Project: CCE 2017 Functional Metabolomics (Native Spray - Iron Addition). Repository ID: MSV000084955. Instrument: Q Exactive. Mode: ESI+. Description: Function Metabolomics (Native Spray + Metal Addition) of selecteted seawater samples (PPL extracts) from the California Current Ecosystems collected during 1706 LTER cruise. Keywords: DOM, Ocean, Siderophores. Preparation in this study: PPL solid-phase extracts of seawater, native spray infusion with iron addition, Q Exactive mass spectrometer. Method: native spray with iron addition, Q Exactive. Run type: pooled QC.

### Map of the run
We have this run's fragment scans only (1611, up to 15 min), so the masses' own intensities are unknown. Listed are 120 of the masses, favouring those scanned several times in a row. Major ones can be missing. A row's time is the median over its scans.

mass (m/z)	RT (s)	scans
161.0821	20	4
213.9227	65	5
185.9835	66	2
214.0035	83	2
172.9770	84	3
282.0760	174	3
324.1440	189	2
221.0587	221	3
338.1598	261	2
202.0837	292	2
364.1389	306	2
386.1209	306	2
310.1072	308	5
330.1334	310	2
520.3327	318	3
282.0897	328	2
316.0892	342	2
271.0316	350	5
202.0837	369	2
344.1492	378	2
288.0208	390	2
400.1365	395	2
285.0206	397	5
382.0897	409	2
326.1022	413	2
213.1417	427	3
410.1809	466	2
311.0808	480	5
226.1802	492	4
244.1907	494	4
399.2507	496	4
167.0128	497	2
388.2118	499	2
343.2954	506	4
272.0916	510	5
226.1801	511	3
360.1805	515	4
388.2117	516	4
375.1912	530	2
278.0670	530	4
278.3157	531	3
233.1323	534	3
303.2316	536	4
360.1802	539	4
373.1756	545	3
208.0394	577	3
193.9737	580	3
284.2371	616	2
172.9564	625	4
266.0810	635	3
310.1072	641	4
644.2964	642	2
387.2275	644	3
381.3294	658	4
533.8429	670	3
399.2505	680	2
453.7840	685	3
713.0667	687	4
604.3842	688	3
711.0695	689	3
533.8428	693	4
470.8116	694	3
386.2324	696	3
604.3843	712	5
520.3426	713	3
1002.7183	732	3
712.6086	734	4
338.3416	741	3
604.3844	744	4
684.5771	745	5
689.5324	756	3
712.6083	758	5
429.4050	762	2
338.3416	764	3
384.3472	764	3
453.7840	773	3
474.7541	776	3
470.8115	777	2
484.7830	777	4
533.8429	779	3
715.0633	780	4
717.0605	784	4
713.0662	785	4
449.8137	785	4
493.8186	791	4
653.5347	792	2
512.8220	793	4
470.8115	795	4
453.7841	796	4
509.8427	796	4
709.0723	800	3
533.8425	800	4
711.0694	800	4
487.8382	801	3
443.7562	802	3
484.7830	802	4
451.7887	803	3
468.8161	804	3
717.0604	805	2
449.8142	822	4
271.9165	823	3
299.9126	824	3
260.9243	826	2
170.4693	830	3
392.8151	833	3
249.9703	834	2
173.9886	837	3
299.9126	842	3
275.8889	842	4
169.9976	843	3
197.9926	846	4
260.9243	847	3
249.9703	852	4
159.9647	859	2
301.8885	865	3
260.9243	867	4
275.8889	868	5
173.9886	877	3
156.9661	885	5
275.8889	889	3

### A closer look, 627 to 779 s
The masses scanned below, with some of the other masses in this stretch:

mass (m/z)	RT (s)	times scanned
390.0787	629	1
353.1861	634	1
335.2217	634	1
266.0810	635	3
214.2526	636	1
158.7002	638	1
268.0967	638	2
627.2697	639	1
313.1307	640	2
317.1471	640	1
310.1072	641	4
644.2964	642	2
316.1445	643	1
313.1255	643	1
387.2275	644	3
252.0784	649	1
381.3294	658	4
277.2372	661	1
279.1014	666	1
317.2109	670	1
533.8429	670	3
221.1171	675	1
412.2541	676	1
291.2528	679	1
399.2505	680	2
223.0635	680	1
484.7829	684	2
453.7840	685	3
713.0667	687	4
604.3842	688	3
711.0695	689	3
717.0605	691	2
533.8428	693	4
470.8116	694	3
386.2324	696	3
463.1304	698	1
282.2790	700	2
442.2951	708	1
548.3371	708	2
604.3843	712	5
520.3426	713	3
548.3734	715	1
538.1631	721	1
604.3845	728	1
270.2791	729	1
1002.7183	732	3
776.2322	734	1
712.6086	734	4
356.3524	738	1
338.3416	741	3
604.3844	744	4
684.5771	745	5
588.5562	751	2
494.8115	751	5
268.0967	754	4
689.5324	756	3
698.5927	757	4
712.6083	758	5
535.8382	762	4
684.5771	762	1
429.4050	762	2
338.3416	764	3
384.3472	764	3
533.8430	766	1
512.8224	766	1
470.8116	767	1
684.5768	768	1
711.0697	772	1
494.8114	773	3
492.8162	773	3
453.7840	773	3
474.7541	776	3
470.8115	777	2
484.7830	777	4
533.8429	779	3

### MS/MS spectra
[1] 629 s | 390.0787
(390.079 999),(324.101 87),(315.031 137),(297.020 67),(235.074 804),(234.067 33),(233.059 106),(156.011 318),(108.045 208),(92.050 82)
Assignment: Ion formula probably C17H17ClN5O2S+. Estimated probability 0.62.
Fragment ions: m/z 92.050 C6H6N+; m/z 108.045 C6H6NO+; m/z 233.059 C11H10ClN4+; m/z 234.067 C14H8N3O+; m/z 235.074 C11H12ClN4+; m/z 297.020 C11H10ClN4O2S+ loss of C6H7N; m/z 324.101 C17H15ClN5+ loss of H2O2S; m/z 390.079 C17H17ClN5O2S+ (precursor)

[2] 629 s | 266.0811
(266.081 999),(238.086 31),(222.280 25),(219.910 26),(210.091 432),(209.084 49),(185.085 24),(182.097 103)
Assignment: Ion formula C16H12NO3+; adduct and structure open. Estimated probability 1.00.
Fragment ions: m/z 182.097 C13H12N+ loss of C3O3; m/z 209.084 C14H11NO+•; m/z 210.091 C14H12NO+ loss of C2O2; m/z 238.086 C15H12NO2+ loss of CO; m/z 266.081 C16H12NO3+ (precursor)

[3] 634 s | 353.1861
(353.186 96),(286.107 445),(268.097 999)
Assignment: Ion C21H25N2O3+, likely [M+H]+ of C21H24N2O3; structure open. Estimated probability 0.89.
Fragment ions: m/z 268.097 C16H14NO3+ loss of C5H11N; m/z 353.186 C21H25N2O3+ (precursor)
Possible structures for C21H24N2O3 [M+H]+ (probability): methyl 4-[[4-(piperidin-1-ylmethyl)benzoyl]amino]benzoate, COC(=O)c1ccc(NC(=O)c2ccc(CN3CCCCC3)cc2)cc1: 6%; methyl 4-[[3-(piperidin-1-ylmethyl)benzoyl]amino]benzoate, COC(=O)c1ccc(NC(=O)c2cccc(CN3CCCCC3)c2)cc1: 4%; not listed: 90%

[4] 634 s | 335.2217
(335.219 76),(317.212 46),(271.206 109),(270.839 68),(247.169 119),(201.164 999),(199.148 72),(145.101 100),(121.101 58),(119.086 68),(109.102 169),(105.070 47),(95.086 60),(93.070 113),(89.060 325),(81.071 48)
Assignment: Ion formula C20H31O4+; adduct and structure open. Estimated probability 1.00.
Fragment ions: m/z 81.071 C6H9+; m/z 93.070 C7H9+; m/z 95.086 C7H11+; m/z 105.070 C8H9+; m/z 109.102 C8H13+; m/z 119.086 C9H11+; m/z 121.101 C9H13+; m/z 145.101 C11H13+; m/z 199.148 C15H19+; m/z 201.164 C15H21+; m/z 247.169 C16H23O2+ loss of C4H8O2; m/z 271.206 C19H27O+ loss of CH2O2 + H2O; m/z 317.212 C20H29O3+ loss of H2O; m/z 335.219 C20H31O4+ (precursor)

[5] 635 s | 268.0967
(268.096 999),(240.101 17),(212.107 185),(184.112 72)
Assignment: Ion formula C16H14NO3+; adduct and structure open. Estimated probability 1.00. Likely class: Coumarins and derivatives.
Fragment ions: m/z 184.112 C13H14N+ loss of C3O3; m/z 212.107 C14H14NO+ loss of C2O2; m/z 240.101 C15H14NO2+ loss of CO; m/z 268.096 C16H14NO3+ (precursor)

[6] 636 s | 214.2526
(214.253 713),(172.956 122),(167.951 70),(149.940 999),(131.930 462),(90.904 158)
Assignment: Ion formula probably C14H32N+. Much of the strong signal is not assigned to this ion.

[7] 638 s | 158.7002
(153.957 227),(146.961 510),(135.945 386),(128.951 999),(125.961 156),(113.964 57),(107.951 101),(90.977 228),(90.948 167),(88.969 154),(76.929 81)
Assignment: Reads as inorganic or metal-containing ion. Estimated probability 0.65.

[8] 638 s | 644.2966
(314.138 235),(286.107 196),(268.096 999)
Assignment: Ion formula C36H42N3O8+; adduct and structure open. This ion alone may not settle the call. Estimated probability 0.96.
Fragment ions: m/z 268.096 C16H14NO3+

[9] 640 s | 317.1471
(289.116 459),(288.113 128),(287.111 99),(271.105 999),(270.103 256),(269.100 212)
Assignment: Mass differences fit C2H4 to 289.116, C2H6O to 271.105.

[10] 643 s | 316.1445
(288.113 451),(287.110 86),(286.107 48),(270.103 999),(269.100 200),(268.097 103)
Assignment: Mass differences fit C2H4 to 288.113, C2H6O to 270.103. Formula candidates: C20H18N3O+, score 0.74. If right, neutral C20H17N3O, [M+H]+. If C20H18N3O+: peaks explained: 288.113 C18H14N3O+, 270.103 C18H12N3+.

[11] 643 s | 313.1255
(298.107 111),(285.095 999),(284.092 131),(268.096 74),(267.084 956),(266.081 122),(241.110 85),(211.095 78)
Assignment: Mass differences fit C2H4 to 285.095, C2H6O to 267.084. Formula candidates: C19H21O2S+, score 0.58; C13H22NaO7+, score 0.28. If right, neutral C19H20O2S, [M+H]+. If C19H21O2S+: assigned product ions: 285.095 C17H17O2S+, 267.084 C17H15OS+.

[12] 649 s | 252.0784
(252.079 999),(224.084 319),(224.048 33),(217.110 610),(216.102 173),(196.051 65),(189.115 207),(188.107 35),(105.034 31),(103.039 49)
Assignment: Ion formula probably C13H15ClNO2+. Estimated probability 0.64.
Fragment ions: m/z 105.034 C7H5O+; m/z 188.107 C12H14NO+ loss of CHClO; m/z 189.115 C12H15NO+•; m/z 216.102 C13H14NO2+ loss of HCl; m/z 217.110 C13H15NO2+•; m/z 224.048 C11H11ClNO2+ loss of C2H4; m/z 224.084 C12H15ClNO+ loss of CO; m/z 252.079 C13H15ClNO2+ (precursor)

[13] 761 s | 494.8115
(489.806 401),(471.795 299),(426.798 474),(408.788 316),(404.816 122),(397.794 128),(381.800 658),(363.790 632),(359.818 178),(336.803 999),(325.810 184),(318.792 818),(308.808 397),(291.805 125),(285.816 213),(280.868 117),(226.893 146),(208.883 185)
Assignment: Reads as inorganic or metal-containing ion. Estimated probability 0.80.

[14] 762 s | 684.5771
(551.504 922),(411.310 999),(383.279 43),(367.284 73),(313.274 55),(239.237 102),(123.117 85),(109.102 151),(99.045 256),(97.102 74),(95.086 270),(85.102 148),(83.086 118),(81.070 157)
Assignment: Ion formula probably C40H78NO7+.
Fragment ions: m/z 81.070 C6H9+; m/z 83.086 C6H11+; m/z 85.102 C6H13+; m/z 95.086 C7H11+; m/z 97.102 C7H13+; m/z 99.045 C5H7O2+; m/z 109.102 C8H13+; m/z 123.117 C9H15+; m/z 239.237 C16H31O+; m/z 313.274 C19H37O3+; m/z 411.310 C24H43O5+; m/z 551.504 C35H67O4+

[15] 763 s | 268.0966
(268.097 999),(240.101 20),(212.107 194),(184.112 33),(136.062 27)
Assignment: Ion formula C16H14NO3+; adduct and structure open. Estimated probability 0.97. Likely class: Coumarins and derivatives.
Fragment ions: m/z 184.112 C13H14N+ loss of C3O3; m/z 212.107 C14H14NO+ loss of C2O2; m/z 268.097 C16H14NO3+ (precursor)

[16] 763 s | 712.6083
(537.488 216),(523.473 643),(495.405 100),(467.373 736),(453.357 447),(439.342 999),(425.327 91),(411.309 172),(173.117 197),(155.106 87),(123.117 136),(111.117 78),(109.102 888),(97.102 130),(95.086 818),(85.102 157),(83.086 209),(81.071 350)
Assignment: Ion formula probably C42H82NO7+.
Fragment ions: m/z 81.071 C6H9+; m/z 83.086 C6H11+; m/z 85.102 C6H13+; m/z 95.086 C7H11+; m/z 97.102 C7H13+; m/z 109.102 C8H13+; m/z 111.117 C8H15+; m/z 123.117 C9H15+; m/z 155.106 C9H15O2+; m/z 173.117 C9H17O3+; m/z 425.327 C25H45O5+; m/z 439.342 C26H47O5+; m/z 467.373 C28H51O5+; m/z 495.405 C30H55O5+; m/z 523.473 C33H63O4+; m/z 537.488 C34H65O4+

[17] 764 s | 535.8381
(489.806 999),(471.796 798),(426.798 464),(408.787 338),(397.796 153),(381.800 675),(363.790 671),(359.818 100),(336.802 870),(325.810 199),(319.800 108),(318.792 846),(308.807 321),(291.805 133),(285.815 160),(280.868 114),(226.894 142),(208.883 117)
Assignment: Reads as inorganic or metal-containing ion. Estimated probability 0.80.

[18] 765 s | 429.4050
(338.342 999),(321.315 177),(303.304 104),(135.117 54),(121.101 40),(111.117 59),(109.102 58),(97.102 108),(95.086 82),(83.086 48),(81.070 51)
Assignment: Ion formula probably C25H53N2O3+. Estimated probability 0.78.
Fragment ions: m/z 81.070 C6H9+; m/z 83.086 C6H11+; m/z 95.086 C7H11+; m/z 97.102 C7H13+; m/z 109.102 C8H13+; m/z 111.117 C8H15+; m/z 121.101 C9H13+; m/z 135.117 C10H15+; m/z 303.304 C22H39+; m/z 338.342 C22H44NO+ loss of C3H9NO2

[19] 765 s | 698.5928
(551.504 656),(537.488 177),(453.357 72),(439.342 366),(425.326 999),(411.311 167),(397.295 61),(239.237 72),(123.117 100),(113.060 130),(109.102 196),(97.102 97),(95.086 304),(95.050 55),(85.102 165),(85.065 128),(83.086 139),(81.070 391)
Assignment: Ion C41H80NO7+, likely [M+NH4]+ of C41H76O7; structure open. Estimated probability 0.93. Likely class: Glycerolipids.
Fragment ions: m/z 81.070 C6H9+; m/z 83.086 C6H11+; m/z 85.065 C5H9O+; m/z 85.102 C6H13+; m/z 95.050 C6H7O+; m/z 95.086 C7H11+; m/z 97.102 C7H13+; m/z 109.102 C8H13+; m/z 113.060 C6H9O2+; m/z 123.117 C9H15+; m/z 239.237 C16H31O+; m/z 397.295 C23H41O5+; m/z 411.311 C24H43O5+; m/z 425.326 C25H45O5+; m/z 439.342 C26H47O5+; m/z 453.357 C27H49O5+; m/z 537.488 C34H65O4+; m/z 551.504 C35H67O4+

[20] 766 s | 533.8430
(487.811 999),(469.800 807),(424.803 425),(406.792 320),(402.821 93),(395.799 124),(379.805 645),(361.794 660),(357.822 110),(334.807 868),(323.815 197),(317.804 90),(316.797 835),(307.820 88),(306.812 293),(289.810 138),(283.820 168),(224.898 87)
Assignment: Reads as inorganic or metal-containing ion. Estimated probability 0.80.

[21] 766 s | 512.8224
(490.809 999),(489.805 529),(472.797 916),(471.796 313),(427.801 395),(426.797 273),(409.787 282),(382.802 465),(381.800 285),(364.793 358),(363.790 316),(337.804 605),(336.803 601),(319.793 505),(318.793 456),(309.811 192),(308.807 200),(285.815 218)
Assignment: Reads as inorganic or metal-containing ion. Estimated probability 0.80.

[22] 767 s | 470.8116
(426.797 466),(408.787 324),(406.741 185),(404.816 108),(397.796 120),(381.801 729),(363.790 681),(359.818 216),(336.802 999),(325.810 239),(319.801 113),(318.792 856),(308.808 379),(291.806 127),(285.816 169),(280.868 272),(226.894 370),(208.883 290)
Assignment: Reads as inorganic or metal-containing ion. Estimated probability 0.80.

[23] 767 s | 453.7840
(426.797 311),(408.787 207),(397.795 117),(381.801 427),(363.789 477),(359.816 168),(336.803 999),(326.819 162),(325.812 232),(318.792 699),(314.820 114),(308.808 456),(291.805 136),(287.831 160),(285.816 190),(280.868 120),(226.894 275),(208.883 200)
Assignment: Reads as inorganic or metal-containing ion. Estimated probability 0.80.

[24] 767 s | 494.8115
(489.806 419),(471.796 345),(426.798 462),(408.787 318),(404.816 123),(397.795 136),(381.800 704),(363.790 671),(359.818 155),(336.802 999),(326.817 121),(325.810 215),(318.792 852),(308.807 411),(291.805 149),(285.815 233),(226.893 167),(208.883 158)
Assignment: Reads as inorganic or metal-containing ion. Estimated probability 0.80.

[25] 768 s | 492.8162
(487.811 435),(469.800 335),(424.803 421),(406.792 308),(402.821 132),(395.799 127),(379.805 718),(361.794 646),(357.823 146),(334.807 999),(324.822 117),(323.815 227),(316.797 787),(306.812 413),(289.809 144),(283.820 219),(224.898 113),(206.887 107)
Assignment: Reads as inorganic or metal-containing ion. Estimated probability 0.80.

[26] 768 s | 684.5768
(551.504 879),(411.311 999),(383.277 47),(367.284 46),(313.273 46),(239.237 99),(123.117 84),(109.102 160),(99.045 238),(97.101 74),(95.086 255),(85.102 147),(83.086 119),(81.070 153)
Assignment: Ion formula probably C40H78NO7+.
Fragment ions: m/z 81.070 C6H9+; m/z 83.086 C6H11+; m/z 85.102 C6H13+; m/z 95.086 C7H11+; m/z 97.101 C7H13+; m/z 99.045 C5H7O2+; m/z 109.102 C8H13+; m/z 123.117 C9H15+; m/z 239.237 C16H31O+; m/z 313.273 C19H37O3+; m/z 367.284 C22H39O4+; m/z 411.311 C24H43O5+; m/z 551.504 C35H67O4+

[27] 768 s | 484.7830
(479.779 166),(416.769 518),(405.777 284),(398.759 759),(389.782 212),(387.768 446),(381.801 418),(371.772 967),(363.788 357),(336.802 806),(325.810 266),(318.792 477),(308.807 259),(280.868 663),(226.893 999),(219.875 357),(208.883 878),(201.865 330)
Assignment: Reads as inorganic or metal-containing ion. Estimated probability 0.80.

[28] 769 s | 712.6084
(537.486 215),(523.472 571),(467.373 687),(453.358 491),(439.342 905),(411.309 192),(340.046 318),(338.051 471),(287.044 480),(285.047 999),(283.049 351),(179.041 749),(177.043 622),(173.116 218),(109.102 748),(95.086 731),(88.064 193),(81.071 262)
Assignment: Ion formula probably C42H82NO7+. Estimated probability 0.57.
Fragment ions: m/z 81.071 C6H9+; m/z 95.086 C7H11+; m/z 109.102 C8H13+; m/z 439.342 C26H47O5+; m/z 453.358 C27H49O5+; m/z 467.373 C28H51O5+; m/z 523.472 C33H63O4+

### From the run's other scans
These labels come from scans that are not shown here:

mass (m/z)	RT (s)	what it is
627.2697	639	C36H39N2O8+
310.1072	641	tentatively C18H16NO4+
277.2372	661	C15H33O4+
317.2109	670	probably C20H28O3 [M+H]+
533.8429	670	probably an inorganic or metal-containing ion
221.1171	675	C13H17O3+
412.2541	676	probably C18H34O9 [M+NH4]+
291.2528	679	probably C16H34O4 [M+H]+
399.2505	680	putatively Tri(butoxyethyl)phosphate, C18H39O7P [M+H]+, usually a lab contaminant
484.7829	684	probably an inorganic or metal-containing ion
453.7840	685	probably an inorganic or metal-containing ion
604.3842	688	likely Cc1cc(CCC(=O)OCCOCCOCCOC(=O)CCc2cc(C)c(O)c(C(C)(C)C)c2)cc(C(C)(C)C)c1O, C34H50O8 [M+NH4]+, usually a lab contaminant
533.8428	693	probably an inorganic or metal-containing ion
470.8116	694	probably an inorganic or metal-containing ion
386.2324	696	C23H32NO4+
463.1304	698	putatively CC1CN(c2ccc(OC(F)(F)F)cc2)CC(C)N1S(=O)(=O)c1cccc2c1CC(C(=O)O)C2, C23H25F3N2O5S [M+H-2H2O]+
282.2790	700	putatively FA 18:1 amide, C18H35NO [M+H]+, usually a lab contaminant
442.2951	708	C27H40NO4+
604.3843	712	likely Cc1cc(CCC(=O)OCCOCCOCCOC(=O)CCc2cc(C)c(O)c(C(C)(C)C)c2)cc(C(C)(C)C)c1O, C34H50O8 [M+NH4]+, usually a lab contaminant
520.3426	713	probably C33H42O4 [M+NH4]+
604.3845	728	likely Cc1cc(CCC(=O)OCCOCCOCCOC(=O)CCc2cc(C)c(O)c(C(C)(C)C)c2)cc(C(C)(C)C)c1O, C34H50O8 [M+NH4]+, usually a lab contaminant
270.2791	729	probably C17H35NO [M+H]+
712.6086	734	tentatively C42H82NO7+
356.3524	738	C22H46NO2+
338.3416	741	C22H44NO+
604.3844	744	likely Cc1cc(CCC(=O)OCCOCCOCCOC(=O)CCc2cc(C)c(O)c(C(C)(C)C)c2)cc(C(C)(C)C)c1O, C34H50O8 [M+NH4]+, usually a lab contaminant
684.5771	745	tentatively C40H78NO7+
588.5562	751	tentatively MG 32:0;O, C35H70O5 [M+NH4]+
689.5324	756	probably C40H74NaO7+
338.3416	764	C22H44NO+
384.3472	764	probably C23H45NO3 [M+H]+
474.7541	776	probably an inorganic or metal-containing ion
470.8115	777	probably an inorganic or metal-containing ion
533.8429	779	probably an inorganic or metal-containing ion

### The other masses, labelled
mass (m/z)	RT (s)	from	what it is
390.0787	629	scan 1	tentatively C17H17ClN5O2S+
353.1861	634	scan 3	probably C21H24N2O3 [M+H]+
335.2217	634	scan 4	C20H31O4+
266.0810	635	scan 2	C16H12NO3+
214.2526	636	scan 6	tentatively C14H32N+ (the spectrum may be mixed)
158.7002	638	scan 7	probably an inorganic or metal-containing ion
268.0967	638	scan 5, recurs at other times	C16H14NO3+ (perhaps background, or a peak's tail)
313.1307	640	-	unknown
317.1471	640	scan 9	unknown
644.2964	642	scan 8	probably C36H42N3O8+
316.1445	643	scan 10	unknown
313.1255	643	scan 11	unknown
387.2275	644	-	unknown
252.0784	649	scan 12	tentatively C13H15ClNO2+
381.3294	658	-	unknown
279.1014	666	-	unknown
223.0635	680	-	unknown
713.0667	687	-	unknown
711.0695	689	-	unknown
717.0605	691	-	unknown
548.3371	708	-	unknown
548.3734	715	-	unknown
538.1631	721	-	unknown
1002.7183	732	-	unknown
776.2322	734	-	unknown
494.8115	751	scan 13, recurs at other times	probably an inorganic or metal-containing ion (perhaps background, or a peak's tail)
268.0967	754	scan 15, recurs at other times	C16H14NO3+ (perhaps background, or a peak's tail)
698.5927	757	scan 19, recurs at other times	probably C41H76O7 [M+NH4]+ (perhaps background, or a peak's tail)
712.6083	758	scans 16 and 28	tentatively C42H82NO7+
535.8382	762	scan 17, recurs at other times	probably an inorganic or metal-containing ion (perhaps background, or a peak's tail)
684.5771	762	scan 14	tentatively C40H78NO7+
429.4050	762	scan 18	tentatively C25H53N2O3+
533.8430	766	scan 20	probably an inorganic or metal-containing ion
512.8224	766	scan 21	probably an inorganic or metal-containing ion
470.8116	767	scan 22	probably an inorganic or metal-containing ion
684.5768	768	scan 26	tentatively C40H78NO7+
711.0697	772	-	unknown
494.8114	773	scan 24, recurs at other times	probably an inorganic or metal-containing ion (perhaps background, or a peak's tail)
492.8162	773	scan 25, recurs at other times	probably an inorganic or metal-containing ion (perhaps background, or a peak's tail)
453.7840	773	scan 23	probably an inorganic or metal-containing ion
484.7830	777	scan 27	probably an inorganic or metal-containing ion